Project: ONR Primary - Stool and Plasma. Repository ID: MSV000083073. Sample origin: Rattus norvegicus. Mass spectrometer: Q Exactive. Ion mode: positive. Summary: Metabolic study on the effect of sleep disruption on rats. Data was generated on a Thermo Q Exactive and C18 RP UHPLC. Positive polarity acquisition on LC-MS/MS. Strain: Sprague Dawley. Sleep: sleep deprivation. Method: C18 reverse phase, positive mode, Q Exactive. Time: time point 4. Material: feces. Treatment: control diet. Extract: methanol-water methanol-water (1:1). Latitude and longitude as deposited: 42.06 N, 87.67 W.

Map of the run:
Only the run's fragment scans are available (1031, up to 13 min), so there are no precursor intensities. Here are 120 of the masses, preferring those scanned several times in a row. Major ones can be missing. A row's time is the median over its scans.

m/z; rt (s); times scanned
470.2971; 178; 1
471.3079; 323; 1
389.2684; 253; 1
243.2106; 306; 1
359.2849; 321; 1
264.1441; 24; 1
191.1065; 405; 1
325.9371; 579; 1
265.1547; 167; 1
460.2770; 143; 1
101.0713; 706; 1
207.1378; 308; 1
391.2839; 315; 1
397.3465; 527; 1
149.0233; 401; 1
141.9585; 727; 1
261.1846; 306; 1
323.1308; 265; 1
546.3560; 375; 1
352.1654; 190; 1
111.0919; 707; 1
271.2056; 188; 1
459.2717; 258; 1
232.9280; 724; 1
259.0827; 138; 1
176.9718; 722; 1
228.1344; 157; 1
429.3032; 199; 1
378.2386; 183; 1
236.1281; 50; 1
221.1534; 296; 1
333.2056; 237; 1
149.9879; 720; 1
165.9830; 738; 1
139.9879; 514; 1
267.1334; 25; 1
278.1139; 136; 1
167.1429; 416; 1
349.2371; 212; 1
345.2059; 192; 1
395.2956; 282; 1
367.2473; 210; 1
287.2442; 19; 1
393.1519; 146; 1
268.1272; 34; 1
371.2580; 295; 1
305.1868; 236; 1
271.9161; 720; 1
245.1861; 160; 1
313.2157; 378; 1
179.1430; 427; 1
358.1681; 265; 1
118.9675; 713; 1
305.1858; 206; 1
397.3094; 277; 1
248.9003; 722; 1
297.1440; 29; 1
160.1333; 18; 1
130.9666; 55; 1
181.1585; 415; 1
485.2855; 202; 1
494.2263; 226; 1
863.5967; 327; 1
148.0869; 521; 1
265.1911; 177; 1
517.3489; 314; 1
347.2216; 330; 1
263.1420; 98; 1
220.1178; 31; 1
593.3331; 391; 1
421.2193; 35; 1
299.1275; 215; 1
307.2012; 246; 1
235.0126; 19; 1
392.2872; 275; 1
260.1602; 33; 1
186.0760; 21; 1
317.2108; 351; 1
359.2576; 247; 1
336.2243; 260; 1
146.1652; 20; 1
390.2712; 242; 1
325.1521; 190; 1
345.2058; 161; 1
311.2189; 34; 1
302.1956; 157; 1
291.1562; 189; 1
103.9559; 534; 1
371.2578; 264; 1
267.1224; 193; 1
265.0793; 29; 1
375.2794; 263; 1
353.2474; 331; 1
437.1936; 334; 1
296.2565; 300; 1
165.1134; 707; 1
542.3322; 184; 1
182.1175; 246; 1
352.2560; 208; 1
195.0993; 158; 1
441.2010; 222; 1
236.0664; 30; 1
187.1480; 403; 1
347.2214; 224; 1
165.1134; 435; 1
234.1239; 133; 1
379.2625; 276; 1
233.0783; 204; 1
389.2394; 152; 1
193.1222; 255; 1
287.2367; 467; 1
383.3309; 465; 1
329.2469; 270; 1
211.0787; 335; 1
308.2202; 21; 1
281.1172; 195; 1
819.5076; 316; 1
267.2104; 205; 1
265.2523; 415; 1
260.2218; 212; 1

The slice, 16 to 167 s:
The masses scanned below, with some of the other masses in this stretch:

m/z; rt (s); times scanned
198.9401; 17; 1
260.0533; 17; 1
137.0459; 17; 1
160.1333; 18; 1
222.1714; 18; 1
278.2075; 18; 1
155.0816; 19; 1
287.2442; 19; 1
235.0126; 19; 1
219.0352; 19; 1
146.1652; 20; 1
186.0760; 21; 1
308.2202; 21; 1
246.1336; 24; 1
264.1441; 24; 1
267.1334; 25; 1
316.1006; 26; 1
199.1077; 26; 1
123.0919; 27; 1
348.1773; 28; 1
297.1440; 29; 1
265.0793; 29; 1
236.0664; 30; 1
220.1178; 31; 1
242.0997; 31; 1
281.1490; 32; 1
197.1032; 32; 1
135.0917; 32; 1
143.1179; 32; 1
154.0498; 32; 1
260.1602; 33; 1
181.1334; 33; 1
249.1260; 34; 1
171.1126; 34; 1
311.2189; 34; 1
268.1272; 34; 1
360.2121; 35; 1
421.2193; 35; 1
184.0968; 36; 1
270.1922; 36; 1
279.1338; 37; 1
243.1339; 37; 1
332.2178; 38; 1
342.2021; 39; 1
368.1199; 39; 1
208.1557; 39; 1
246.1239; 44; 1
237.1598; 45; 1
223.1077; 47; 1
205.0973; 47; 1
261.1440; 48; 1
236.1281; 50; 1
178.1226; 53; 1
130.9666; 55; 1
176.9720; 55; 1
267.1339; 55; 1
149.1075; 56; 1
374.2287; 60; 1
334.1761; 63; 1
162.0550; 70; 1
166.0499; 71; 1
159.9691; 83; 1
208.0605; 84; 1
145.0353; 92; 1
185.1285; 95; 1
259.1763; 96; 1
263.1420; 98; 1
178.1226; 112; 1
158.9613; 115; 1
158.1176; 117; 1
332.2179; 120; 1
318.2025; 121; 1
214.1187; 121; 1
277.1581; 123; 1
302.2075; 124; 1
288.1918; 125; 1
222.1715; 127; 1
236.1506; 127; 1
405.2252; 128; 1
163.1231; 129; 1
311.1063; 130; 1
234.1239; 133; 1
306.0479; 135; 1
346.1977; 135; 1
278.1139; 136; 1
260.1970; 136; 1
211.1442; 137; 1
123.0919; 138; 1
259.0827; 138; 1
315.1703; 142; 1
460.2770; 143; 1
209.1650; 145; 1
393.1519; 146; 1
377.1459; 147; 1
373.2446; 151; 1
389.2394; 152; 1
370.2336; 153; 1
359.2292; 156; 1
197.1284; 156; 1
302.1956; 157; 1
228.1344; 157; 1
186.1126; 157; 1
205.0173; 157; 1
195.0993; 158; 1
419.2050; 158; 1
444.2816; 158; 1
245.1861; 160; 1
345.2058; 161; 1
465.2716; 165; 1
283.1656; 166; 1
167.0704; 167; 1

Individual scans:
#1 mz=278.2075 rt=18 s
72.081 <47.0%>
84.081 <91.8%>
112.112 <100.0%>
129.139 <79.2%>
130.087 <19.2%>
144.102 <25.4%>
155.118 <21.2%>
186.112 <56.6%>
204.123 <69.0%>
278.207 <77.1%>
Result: Likely formula C12H27N3O4 ([M+H]+, ion C12H28N3O4+). (p = 0.93)

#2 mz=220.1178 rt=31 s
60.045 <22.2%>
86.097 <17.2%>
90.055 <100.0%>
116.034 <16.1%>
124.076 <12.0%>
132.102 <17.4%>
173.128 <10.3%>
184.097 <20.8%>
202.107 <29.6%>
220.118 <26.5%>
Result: C9H17NO5, seen as [M+H]+. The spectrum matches pantothenic acid, CC(C)(CO)C(O)C(=O)NCCC(=O)O (MSI level 2).

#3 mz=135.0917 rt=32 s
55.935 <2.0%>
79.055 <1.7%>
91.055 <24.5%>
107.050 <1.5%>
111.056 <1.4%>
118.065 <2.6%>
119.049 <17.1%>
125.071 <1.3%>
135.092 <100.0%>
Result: Peaks explained: 118.065 C8H8N+, 91.055 C7H7+, 79.055 C6H7+. The ion is C8H11N2+. (p = 0.99)

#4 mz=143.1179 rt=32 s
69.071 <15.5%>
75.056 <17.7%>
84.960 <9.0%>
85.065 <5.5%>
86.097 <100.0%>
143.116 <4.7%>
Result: The ion is C7H15N2O+. (p = 1.00) Class: Carboxylic acids and derivatives.

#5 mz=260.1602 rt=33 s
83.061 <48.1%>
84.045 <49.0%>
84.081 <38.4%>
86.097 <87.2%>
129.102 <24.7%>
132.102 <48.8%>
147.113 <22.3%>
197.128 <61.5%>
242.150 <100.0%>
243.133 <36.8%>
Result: Fragment formulas: 242.150 C11H20N3O3+, 197.128 C10H17N2O2+, 86.097 C5H12N+. Likely formula C11H21N3O4 ([M+H]+, ion C11H22N3O4+). (p = 0.97). Class: Carboxylic acids and derivatives.
Ranked candidates for C11H21N3O4 [M+H]+:
  Gln-Ile, CCC(C)C(NC(=O)C(N)CCC(N)=O)C(=O)O 10%
  Gln-Leu, CC(C)CC(NC(=O)C(N)CCC(N)=O)C(=O)O 6%
  not listed 84%

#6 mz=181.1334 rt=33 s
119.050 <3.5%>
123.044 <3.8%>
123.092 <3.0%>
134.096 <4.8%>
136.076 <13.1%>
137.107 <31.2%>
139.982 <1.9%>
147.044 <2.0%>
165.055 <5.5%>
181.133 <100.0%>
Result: Peaks explained: 137.107 C8H13N2+, 136.076 C8H10NO+, 134.096 C9H12N+, 123.092 C7H11N2+. The ion is C10H17N2O+. (p = 0.90)

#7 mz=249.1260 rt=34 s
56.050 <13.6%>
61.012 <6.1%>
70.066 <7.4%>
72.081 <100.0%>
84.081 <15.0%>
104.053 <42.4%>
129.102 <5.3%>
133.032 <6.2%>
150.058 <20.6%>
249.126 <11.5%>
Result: Assigned ions: 150.058 C5H12NO2S+, 104.053 C4H10NS+, 72.081 C4H10N+. C10H20N2O3S, [M+H]+: CSCCC(NC(=O)C(N)C(C)C)C(=O)O or an isomer (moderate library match).

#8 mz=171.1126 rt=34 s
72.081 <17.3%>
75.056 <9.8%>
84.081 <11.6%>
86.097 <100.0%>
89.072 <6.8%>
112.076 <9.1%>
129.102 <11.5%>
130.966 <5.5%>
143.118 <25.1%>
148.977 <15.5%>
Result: The ion is C8H15N2O2+. (p = 1.00)

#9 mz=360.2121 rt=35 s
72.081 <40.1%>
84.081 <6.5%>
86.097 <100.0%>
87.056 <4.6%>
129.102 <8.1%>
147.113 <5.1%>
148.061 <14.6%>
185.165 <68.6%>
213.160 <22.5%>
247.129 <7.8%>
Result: Assigned product ions: 213.160 C11H21N2O2+, 185.165 C10H21N2O+, 148.061 C5H10NO4+, 129.102 C6H13N2O+, 86.097 C5H12N+, 72.081 C4H10N+. Likely formula C16H29N3O6 ([M+H]+, ion C16H30N3O6+). (p = 0.97). Class: Polypeptides.
Ranked candidates for C16H29N3O6 [M+H]+:
  Ile-Val-Glu, CCC(C)C(N)C(=O)NC(C(=O)NC(CCC(=O)O)C(=O)O)C(C)C 48%
  Leu-Val-Glu, CC(C)CC(N)C(=O)NC(C(=O)NC(CCC(=O)O)C(=O)O)C(C)C 6%
  Val-Ile-Glu, CCC(C)C(NC(=O)C(N)C(C)C)C(=O)NC(CCC(=O)O)C(=O)O 4%
  not listed 42%

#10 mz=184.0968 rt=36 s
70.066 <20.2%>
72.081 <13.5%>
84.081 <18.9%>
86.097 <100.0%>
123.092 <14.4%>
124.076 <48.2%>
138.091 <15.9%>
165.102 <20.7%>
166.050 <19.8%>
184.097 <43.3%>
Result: Fragment formulas: 138.091 C8H12NO+, 124.076 C7H10NO+, 86.097 C5H12N+, 84.081 C5H10N+, 72.081 C4H10N+, 70.066 C4H8N+. The ion is C9H14NO3+. (p = 1.00).
Ranked candidates for C9H13NO3 [M+H]+:
  2-[[(2E,4E)-hexa-2,4-dienoyl]amino]propanoic acid, CC=CC=CC(=O)NC(C)C(=O)O 13%
  not listed 87%

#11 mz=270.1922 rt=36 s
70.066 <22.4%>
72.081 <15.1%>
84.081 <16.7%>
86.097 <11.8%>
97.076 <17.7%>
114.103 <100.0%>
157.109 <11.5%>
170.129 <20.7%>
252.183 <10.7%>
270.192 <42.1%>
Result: Fragments: 170.129 C8H16N3O+, 114.103 C5H12N3+, 70.066 C4H8N+. Best ion formula, uncertain: C12H24N5O2+. (p = 0.79) Class: Carboxylic acids and derivatives.

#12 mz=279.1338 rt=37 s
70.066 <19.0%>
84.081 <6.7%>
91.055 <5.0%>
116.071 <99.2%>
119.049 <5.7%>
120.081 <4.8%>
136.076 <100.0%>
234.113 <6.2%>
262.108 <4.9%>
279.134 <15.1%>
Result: Marker ions: 136.076 tyrosine immonium. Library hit: tyrosyl-proline; C14H18N2O4; [M+H]+; NC(Cc1ccc(O)cc1)C(=O)N1CCCC1C(=O)O. (Organic acids and derivatives > Carboxylic acids and derivatives)

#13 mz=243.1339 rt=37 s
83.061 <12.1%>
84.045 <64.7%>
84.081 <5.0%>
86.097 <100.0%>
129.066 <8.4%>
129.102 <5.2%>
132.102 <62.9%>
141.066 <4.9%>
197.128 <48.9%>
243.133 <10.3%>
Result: Appears at about the same time as scan 5, and the two masses fit one molecule, C11H21N3O4, as [M+H]+ there and [M+H-NH3]+ here. That would make the ion C11H19N2O4+.

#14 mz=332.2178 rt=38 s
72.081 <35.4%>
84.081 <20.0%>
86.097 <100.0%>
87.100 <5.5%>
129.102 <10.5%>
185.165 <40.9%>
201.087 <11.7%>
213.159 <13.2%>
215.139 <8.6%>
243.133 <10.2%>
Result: Peaks explained: 185.165 C10H21N2O+, 86.097 C5H12N+, 72.081 C4H10N+. Likely formula C15H29N3O5 ([M+H]+, ion C15H30N3O5+). (p = 0.96).
Ranked candidates for C15H29N3O5 [M+H]+:
  Leu-Val-Thr, CC(C)CC(N)C(=O)NC(C(=O)NC(C(=O)O)C(C)O)C(C)C 9%
  Ile-Val-Thr, CCC(C)C(N)C(=O)NC(C(=O)NC(C(=O)O)C(C)O)C(C)C 3%
  not listed 88%

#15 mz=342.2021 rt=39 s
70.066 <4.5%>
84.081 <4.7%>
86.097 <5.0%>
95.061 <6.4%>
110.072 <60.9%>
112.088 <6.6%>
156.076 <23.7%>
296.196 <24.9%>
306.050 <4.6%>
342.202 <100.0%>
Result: Assigned ions: 296.196 C15H26N3O3+, 156.076 C6H10N3O2+, 112.088 C5H10N3+, 110.072 C5H8N3+. Likely formula C16H27N3O5 ([M+H]+, ion C16H28N3O5+). (p = 0.87).
Ranked candidates for C16H27N3O5 [M+H]+:
  O=C(CC(O)CCCCCCCO)NC(Cc1cnc[nH]1)C(=O)O (in silico) 16%
  not listed 84%

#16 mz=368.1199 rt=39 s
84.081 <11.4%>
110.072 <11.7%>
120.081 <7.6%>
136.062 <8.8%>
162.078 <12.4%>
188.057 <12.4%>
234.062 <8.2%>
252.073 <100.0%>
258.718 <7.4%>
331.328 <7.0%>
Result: Likely formula C14H17N5O7 ([M+H]+, ion C14H18N5O7+). (p = 0.96).
Ranked candidates for C14H17N5O7 [M+H]+:
  O=C(O)CC(Nc1ncnc2c1ncn2C1CC(O)C(CO)O1)C(=O)O (in silico) 21%
  not listed 79%

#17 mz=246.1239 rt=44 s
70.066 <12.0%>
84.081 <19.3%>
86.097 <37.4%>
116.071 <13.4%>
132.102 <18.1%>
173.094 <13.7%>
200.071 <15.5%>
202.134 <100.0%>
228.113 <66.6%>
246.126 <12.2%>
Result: Losses from the precursor: CO2 to 202.134. Assigned ions: 228.113 C13H14N3O+, 202.134 C12H16N3+. Likely formula C13H15N3O2 ([M+H]+, ion C13H16N3O2+). (p = 0.74)

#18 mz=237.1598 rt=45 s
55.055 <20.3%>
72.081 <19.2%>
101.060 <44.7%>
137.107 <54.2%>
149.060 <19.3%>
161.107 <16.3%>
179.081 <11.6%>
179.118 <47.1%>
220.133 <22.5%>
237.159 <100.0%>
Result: Fragment formulas: 179.118 C10H15N2O+, 137.107 C8H13N2+. The ion is C13H21N2O2+. (p = 1.00).
Ranked candidates for C13H20N2O2 [M+H]+:
  N-(4-aminobutyl)-3-(4-hydroxyphenyl)propanimidic acid, NCCCCNC(=O)CCc1ccc(O)cc1 13%
  N-(4-aminobutyl)-3-(2-hydroxyphenyl)propanamide, NCCCCNC(=O)CCc1ccccc1O 11%
  methyl 4-[(4-aminobutylamino)methyl]benzoate, COC(=O)c1ccc(CNCCCCN)cc1 4%
  not listed 72%

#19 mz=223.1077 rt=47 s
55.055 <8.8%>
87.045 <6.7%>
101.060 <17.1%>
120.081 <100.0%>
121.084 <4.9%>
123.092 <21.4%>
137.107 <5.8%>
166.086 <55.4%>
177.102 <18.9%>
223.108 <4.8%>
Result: Peaks explained: 177.102 C10H13N2O+, 166.086 C9H12NO2+, 120.081 C8H10N+. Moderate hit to Glycyl-L-phenylalanine, NCC(=O)NC(Cc1ccccc1)C(=O)O; C11H14N2O3 as [M+H]+. The formula is firmer than the structure.

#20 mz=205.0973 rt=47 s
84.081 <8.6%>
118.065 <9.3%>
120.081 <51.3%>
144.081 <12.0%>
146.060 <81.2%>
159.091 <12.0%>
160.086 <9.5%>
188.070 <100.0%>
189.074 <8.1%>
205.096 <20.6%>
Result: Formula C11H12N2O2, ion [M+H]+. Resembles Tryptophan (NC(Cc1c[nH]c2ccccc12)C(=O)O) but not peak for peak; possibly an isomer. Could also be O=C(O)CNCc1c[nH]c2ccccc12.

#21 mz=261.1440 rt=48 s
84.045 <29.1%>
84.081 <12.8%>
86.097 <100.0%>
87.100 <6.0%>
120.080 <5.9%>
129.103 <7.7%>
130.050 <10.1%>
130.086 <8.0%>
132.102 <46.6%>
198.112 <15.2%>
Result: Neutral losses: C5H7NO3 (pyroglutamic acid) to 132.102. Marker ions: 86.097 leucine/isoleucine immonium. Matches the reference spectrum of gamma-Glutamylleucine. Formula C11H20N2O5, ion [M+H]+, structure CC(C)CC(NC(=O)CCC(N)C(=O)O)C(=O)O. No standard was run, so an isomer is possible.

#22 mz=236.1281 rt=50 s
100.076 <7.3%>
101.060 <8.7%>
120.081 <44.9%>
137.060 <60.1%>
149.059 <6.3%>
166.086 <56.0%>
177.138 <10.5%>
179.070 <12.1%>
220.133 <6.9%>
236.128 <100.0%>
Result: Fragments: 179.070 C10H11O3+, 166.086 C9H12NO2+, 137.060 C8H9O2+, 120.081 C8H10N+. Likely formula C13H17NO3 ([M+H]+, ion C13H18NO3+). (p = 0.77).
Ranked candidates for C13H17NO3 [M+H]+:
  COc1cc(CCC(=O)NC2CC2)ccc1O (in silico) 12%
  not listed 88%

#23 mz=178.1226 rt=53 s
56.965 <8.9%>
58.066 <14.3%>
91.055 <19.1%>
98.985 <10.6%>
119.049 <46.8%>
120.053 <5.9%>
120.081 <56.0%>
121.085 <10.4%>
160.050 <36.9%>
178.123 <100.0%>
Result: Assigned product ions: 120.081 C8H10N+, 119.049 C8H7O+, 91.055 C7H7+, 58.066 C3H8N+. The ion is C11H16NO+. (p = 1.00).
Ranked candidates for C11H16NO [M]+:
  (2-formylphenyl)methyl-trimethylazanium, C[N+](C)(C)Cc1ccccc1C=O 38%
  trimethyl(phenacyl)azanium, C[N+](C)(C)CC(=O)c1ccccc1 17%
  (3-formylphenyl)methyl-trimethylazanium, C[N+](C)(C)Cc1cccc(C=O)c1 5%
  (4-formylphenyl)methyl-trimethylazanium, C[N+](C)(C)Cc1ccc(C=O)cc1 5%
  trimethyl-(4-methylbenzoyl)azanium, Cc1ccc(C(=O)[N+](C)(C)C)cc1 4%
  not listed 31%

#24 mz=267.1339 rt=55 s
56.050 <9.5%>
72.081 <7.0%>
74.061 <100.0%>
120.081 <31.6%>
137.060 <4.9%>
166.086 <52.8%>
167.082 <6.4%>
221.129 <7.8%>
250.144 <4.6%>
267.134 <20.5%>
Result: Diagnostic: 120.081 phenylalanine immonium. C13H18N2O4, seen as [M+H]+. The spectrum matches H-Thr-Phe-OH, CC(O)C(N)C(=O)NC(Cc1ccccc1)C(=O)O (MSI level 2). Belongs to Organic acids and derivatives > Carboxylic acids and derivatives.

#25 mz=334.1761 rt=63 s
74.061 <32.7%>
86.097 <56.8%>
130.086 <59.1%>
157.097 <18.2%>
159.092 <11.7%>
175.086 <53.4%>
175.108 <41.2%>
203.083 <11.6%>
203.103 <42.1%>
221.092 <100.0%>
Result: Assigned product ions: 221.092 C11H13N2O3+, 203.103 C8H15N2O4+, 175.108 C7H15N2O3+, 175.086 C10H11N2O+, 130.086 C6H12NO2+, 86.097 C5H12N+. Likely formula C17H23N3O4 ([M+H]+, ion C17H24N3O4+). (p = 0.77).
Ranked candidates for C17H23N3O4 [M+H]+:
  CC(C)CC(NC(=O)C(N)CC1C(=O)Nc2ccccc21)C(=O)O 14%
  CC(C)CC(N)C(=O)NC(CC1C(=O)Nc2ccccc21)C(=O)O (in silico) 7%
  not listed 79%

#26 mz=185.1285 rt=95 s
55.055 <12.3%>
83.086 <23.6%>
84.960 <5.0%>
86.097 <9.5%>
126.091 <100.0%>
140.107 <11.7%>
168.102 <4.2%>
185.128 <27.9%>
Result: Fragments: 126.091 C7H12NO+, 83.086 C6H11+, 55.055 C4H7+. The ion is C9H17N2O2+. (p = 0.94)

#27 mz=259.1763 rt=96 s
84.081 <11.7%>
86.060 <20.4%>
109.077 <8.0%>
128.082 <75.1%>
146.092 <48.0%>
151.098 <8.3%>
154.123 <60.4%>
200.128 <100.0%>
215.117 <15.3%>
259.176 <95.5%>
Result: Likely formula C11H22N4O3 ([M+H]+, ion C11H23N4O3+). (p = 0.95) Class: Carboxylic acids and derivatives.

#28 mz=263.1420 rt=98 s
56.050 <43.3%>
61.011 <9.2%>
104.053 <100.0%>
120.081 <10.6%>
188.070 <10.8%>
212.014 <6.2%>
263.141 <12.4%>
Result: Assigned product ions: 104.053 C4H10NS+, 56.050 C3H6N+. Likely formula C11H22N2O3S ([M+H]+, ion C11H23N2O3S+). (p = 0.96) Class: Carboxylic acids and derivatives.

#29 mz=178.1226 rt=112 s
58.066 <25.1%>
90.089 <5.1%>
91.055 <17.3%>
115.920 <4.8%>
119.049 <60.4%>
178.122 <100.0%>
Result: Assigned product ions: 119.049 C8H7O+, 91.055 C7H7+, 58.066 C3H8N+. The ion is C11H16NO+. (p = 1.00). Class: Benzene and substituted derivatives.
Ranked candidates for C11H16NO [M]+:
  (3-formylphenyl)methyl-trimethylazanium, C[N+](C)(C)Cc1cccc(C=O)c1 34%
  (2-formylphenyl)methyl-trimethylazanium, C[N+](C)(C)Cc1ccccc1C=O 27%
  trimethyl(phenacyl)azanium, C[N+](C)(C)CC(=O)c1ccccc1 16%
  (4-formylphenyl)methyl-trimethylazanium, C[N+](C)(C)Cc1ccc(C=O)cc1 4%
  not listed 19%

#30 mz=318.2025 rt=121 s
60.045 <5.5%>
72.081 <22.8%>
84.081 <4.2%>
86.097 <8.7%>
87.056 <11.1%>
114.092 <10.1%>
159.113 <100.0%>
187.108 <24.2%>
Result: Fragment formulas: 187.108 C8H15N2O3+, 159.113 C7H15N2O2+. Likely formula C14H27N3O5 ([M+H]+, ion C14H28N3O5+). (p = 1.00). Class: Carboxylic acids and derivatives.
Ranked candidates for C14H27N3O5 [M+H]+:
  Ser-Val-Leu, CC(C)CC(NC(=O)C(NC(=O)C(N)CO)C(C)C)C(=O)O 15%
  Ser-Val-Ile, CCC(C)C(NC(=O)C(NC(=O)C(N)CO)C(C)C)C(=O)O 12%
  not listed 73%

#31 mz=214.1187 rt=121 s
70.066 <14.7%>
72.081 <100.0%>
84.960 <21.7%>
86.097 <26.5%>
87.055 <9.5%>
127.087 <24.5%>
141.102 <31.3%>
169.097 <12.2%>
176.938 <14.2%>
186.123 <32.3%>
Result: Assigned ions: 186.123 C8H16N3O2+, 141.102 C7H13N2O+, 127.087 C6H11N2O+, 86.097 C5H12N+, 72.081 C4H10N+, 70.066 C4H8N+. The ion is C9H16N3O3+. (p = 0.92).
Ranked candidates:
  Asn-Val, CC(C)C(NC(=O)C(N)CC(N)=O)C(=O)O as [M+H-H2O]+ 14%
  2-[(2S,5S)-3,6-dioxo-5-propan-2-ylpiperazin-2-yl]acetamide, CC(C)C1NC(=O)C(CC(N)=O)NC1=O as [M+H]+ (in silico) 7%
  not listed 79%

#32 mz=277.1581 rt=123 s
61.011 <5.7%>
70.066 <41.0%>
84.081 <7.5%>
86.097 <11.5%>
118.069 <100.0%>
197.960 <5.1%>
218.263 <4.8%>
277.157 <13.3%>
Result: Fragment formulas: 118.069 C5H12NS+, 86.097 C5H12N+, 84.081 C5H10N+, 70.066 C4H8N+, 61.011 C2H5S+. Likely formula C12H24N2O3S ([M+H]+, ion C12H25N2O3S+). (p = 0.99) Class: Carboxylic acids and derivatives.

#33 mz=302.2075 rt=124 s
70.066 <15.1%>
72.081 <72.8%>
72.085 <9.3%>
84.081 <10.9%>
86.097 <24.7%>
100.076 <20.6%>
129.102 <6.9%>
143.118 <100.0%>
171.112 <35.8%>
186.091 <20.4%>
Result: Peaks explained: 171.112 C8H15N2O2+, 143.118 C7H15N2O+, 72.081 C4H10N+. Likely formula C14H27N3O4 ([M+H]+, ion C14H28N3O4+). (p = 0.96).
Ranked candidates for C14H27N3O4 [M+H]+:
  Ala-Val-Ile, CCC(C)C(NC(=O)C(NC(=O)C(C)N)C(C)C)C(=O)O 17%
  Ala-Val-Leu, CC(C)CC(NC(=O)C(NC(=O)C(C)N)C(C)C)C(=O)O 12%
  not listed 71%

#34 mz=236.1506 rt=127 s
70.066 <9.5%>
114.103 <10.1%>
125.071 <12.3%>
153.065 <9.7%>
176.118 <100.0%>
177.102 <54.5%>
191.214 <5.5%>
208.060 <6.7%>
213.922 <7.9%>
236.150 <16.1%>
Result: By mass alone: 125.071 C6H9N2O+, 114.103 C5H12N3+. Candidate ion formulas, none certain: C11H18N5O+ 0.71.

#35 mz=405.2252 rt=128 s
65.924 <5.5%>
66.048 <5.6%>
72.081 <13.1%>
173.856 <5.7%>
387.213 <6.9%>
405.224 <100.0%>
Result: Best ion formula, uncertain: C21H34NaO6+. This scan alone may not settle the call.

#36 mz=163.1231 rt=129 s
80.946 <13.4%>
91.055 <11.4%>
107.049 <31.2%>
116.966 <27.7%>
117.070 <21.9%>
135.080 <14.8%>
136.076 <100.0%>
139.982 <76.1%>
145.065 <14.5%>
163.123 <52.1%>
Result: The ion is C10H15N2+. Possibly formed in the source. Much of the strong signal is not assigned to this ion.

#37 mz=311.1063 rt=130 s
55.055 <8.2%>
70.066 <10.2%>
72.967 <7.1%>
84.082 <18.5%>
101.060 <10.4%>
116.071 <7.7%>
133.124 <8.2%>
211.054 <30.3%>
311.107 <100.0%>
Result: By mass alone: 116.071 C5H10NO2+, 101.060 C5H9O2+, 70.066 C4H8N+. Commonly read as 70.066 (proline immonium), though other structures fit.

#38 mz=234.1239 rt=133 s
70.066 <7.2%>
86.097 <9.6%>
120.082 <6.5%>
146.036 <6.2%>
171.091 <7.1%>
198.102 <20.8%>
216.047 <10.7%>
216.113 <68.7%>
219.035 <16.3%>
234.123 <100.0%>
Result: Losses from the precursor: H2O to 216.113, 2 H2O to 198.102. Fragment formulas: 216.113 C12H14N3O+, 198.102 C12H12N3+, 86.097 C5H12N+. Best ion formula, uncertain: C12H16N3O2+. (p = 0.62)

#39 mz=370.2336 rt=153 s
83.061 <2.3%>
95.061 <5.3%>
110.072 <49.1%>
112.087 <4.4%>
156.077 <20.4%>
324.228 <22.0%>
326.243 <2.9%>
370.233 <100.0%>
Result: Fragments: 324.228 C17H30N3O3+, 110.072 C5H8N3+. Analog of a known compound (CCCCCCCCCCCC(=O)NC(Cc1c[nH]cn1)C(=O)O); mass difference +31.9898, +O2. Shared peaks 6, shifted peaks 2. That gives C18H31N3O5 ([M+H]+). Reads as two more oxygens. Treat the relationship as a lead only.

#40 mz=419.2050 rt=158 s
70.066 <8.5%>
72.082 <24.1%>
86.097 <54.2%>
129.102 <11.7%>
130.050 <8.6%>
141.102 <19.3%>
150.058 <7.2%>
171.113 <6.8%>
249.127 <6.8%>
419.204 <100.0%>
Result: By mass alone: 141.102 C7H13N2O+, 130.050 C5H8NO3+, 129.102 C6H13N2O+, 86.097 C5H12N+, 70.066 C4H8N+. Commonly read as 86.097 (leucine or isoleucine immonium), 70.066 (proline immonium), though other structures fit.

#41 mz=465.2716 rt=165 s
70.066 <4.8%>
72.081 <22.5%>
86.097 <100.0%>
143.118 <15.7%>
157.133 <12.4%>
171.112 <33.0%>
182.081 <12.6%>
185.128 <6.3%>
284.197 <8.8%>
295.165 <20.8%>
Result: Assigned ions: 171.112 C8H15N2O2+, 86.097 C5H12N+, 72.081 C4H10N+. Likely formula C23H36N4O6 ([M+H]+, ion C23H37N4O6+). (p = 0.97) Class: Polypeptides.

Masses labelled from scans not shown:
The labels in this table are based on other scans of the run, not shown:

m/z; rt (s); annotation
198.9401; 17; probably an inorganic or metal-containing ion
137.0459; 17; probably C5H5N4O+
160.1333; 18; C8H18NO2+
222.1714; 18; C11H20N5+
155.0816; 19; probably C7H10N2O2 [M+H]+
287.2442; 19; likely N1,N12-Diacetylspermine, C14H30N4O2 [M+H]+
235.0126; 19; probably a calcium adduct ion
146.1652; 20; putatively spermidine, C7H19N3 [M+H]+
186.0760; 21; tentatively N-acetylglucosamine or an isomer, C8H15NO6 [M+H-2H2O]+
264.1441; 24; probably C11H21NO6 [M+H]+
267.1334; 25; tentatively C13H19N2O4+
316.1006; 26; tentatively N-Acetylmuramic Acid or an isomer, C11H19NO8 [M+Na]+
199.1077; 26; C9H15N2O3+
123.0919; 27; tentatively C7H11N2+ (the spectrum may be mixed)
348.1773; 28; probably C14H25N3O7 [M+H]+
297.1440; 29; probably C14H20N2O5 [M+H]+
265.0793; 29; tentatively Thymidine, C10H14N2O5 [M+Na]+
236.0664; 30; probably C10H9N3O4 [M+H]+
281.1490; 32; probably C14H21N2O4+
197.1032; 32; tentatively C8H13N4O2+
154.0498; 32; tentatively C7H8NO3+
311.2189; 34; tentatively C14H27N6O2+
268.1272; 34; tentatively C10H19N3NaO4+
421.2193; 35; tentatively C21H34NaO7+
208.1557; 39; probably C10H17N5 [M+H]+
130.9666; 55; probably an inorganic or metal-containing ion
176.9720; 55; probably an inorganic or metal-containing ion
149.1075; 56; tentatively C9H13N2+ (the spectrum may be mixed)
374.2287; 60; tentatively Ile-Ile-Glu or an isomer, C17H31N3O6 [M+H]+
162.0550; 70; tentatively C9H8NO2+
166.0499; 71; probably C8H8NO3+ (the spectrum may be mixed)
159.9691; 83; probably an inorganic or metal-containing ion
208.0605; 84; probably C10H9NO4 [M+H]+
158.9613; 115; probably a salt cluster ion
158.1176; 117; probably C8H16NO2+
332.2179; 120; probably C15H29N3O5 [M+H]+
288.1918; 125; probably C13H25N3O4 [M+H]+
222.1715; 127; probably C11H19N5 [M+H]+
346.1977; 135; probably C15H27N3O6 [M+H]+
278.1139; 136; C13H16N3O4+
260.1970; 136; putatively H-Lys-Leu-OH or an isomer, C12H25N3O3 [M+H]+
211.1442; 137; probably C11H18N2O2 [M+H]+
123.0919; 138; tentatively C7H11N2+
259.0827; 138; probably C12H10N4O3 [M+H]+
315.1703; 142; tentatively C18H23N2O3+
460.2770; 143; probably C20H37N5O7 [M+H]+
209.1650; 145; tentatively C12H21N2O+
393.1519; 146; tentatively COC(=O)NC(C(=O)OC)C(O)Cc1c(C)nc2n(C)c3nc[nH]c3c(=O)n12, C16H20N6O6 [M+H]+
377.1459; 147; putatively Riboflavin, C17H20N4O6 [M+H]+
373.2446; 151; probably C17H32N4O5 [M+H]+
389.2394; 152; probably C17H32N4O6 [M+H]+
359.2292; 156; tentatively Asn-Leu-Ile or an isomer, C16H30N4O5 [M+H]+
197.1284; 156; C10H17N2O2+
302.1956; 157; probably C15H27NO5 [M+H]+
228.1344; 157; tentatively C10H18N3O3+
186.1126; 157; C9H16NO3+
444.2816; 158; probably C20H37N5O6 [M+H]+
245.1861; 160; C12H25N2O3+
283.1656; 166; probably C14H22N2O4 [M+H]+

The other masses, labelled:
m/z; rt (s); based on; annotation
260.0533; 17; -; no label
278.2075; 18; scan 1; probably C12H27N3O4 [M+H]+
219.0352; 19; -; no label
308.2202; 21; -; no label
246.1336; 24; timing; probably [M+H-H2O]+ of the molecule that gives 264.1441 (C11H21NO6)
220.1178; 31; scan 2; putatively pantothenic acid, C9H17NO5 [M+H]+
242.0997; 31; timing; probably [M+Na]+ of the molecule that gives 220.1178 (putatively pantothenic acid)
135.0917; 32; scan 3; C8H11N2+
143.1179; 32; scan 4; C7H15N2O+
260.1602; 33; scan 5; probably C11H21N3O4 [M+H]+
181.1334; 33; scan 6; C10H17N2O+
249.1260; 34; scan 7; tentatively CSCCC(NC(=O)C(N)C(C)C)C(=O)O or an isomer, C10H20N2O3S [M+H]+
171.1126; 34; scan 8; C8H15N2O2+
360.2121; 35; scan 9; probably C16H29N3O6 [M+H]+
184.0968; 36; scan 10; C9H14NO3+
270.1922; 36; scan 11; tentatively C12H24N5O2+
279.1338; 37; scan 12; putatively tyrosyl-proline, C14H18N2O4 [M+H]+
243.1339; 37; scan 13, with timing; probably [M+H-NH3]+ of the molecule that gives 260.1602 (C11H21N3O4)
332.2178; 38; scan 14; probably C15H29N3O5 [M+H]+
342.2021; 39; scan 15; probably C16H27N3O5 [M+H]+
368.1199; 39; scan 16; probably C14H17N5O7 [M+H]+
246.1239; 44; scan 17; probably C13H15N3O2 [M+H]+
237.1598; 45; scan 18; C13H21N2O2+
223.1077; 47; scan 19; tentatively Glycyl-L-phenylalanine or an isomer, C11H14N2O3 [M+H]+
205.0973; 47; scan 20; tentatively Tryptophan or an isomer, C11H12N2O2 [M+H]+
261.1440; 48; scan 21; putatively gamma-Glutamylleucine or an isomer, C11H20N2O5 [M+H]+
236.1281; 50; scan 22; probably C13H17NO3 [M+H]+
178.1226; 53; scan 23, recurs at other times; C11H16NO+ (perhaps background, or a peak's tail)
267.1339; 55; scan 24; putatively H-Thr-Phe-OH, C13H18N2O4 [M+H]+
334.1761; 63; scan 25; probably C17H23N3O4 [M+H]+
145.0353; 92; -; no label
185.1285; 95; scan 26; C9H17N2O2+
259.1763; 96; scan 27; probably C11H22N4O3 [M+H]+
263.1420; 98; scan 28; probably C11H22N2O3S [M+H]+
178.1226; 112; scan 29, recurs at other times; C11H16NO+ (perhaps background, or a peak's tail)
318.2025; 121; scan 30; probably C14H27N3O5 [M+H]+
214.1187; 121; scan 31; C9H16N3O3+
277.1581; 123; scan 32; probably C12H24N2O3S [M+H]+
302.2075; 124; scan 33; probably C14H27N3O4 [M+H]+
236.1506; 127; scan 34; no label
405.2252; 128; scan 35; tentatively C21H34NaO6+
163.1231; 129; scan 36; probably C10H15N2+ (the spectrum may be mixed)
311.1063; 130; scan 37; no label
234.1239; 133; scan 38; tentatively C12H16N3O2+
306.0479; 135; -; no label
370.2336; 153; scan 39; probably C18H31N3O5 [M+H]+
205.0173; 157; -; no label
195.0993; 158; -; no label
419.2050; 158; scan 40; no label
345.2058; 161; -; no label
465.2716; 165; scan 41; probably C23H36N4O6 [M+H]+
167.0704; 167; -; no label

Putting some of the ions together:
- At 24 s, 2 masses probably come from one molecule, C11H21NO6: 264.1441 [M+H]+ and 246.1336 [M+H-H2O]+.
- At 31 s, 2 masses probably come from one molecule, putatively pantothenic acid (C9H17NO5): 220.1178 [M+H]+ and 242.0997 [M+Na]+.
- At 33 s, 2 masses probably come from one molecule, C11H21N3O4: 260.1602 [M+H]+ and 243.1339 [M+H-NH3]+.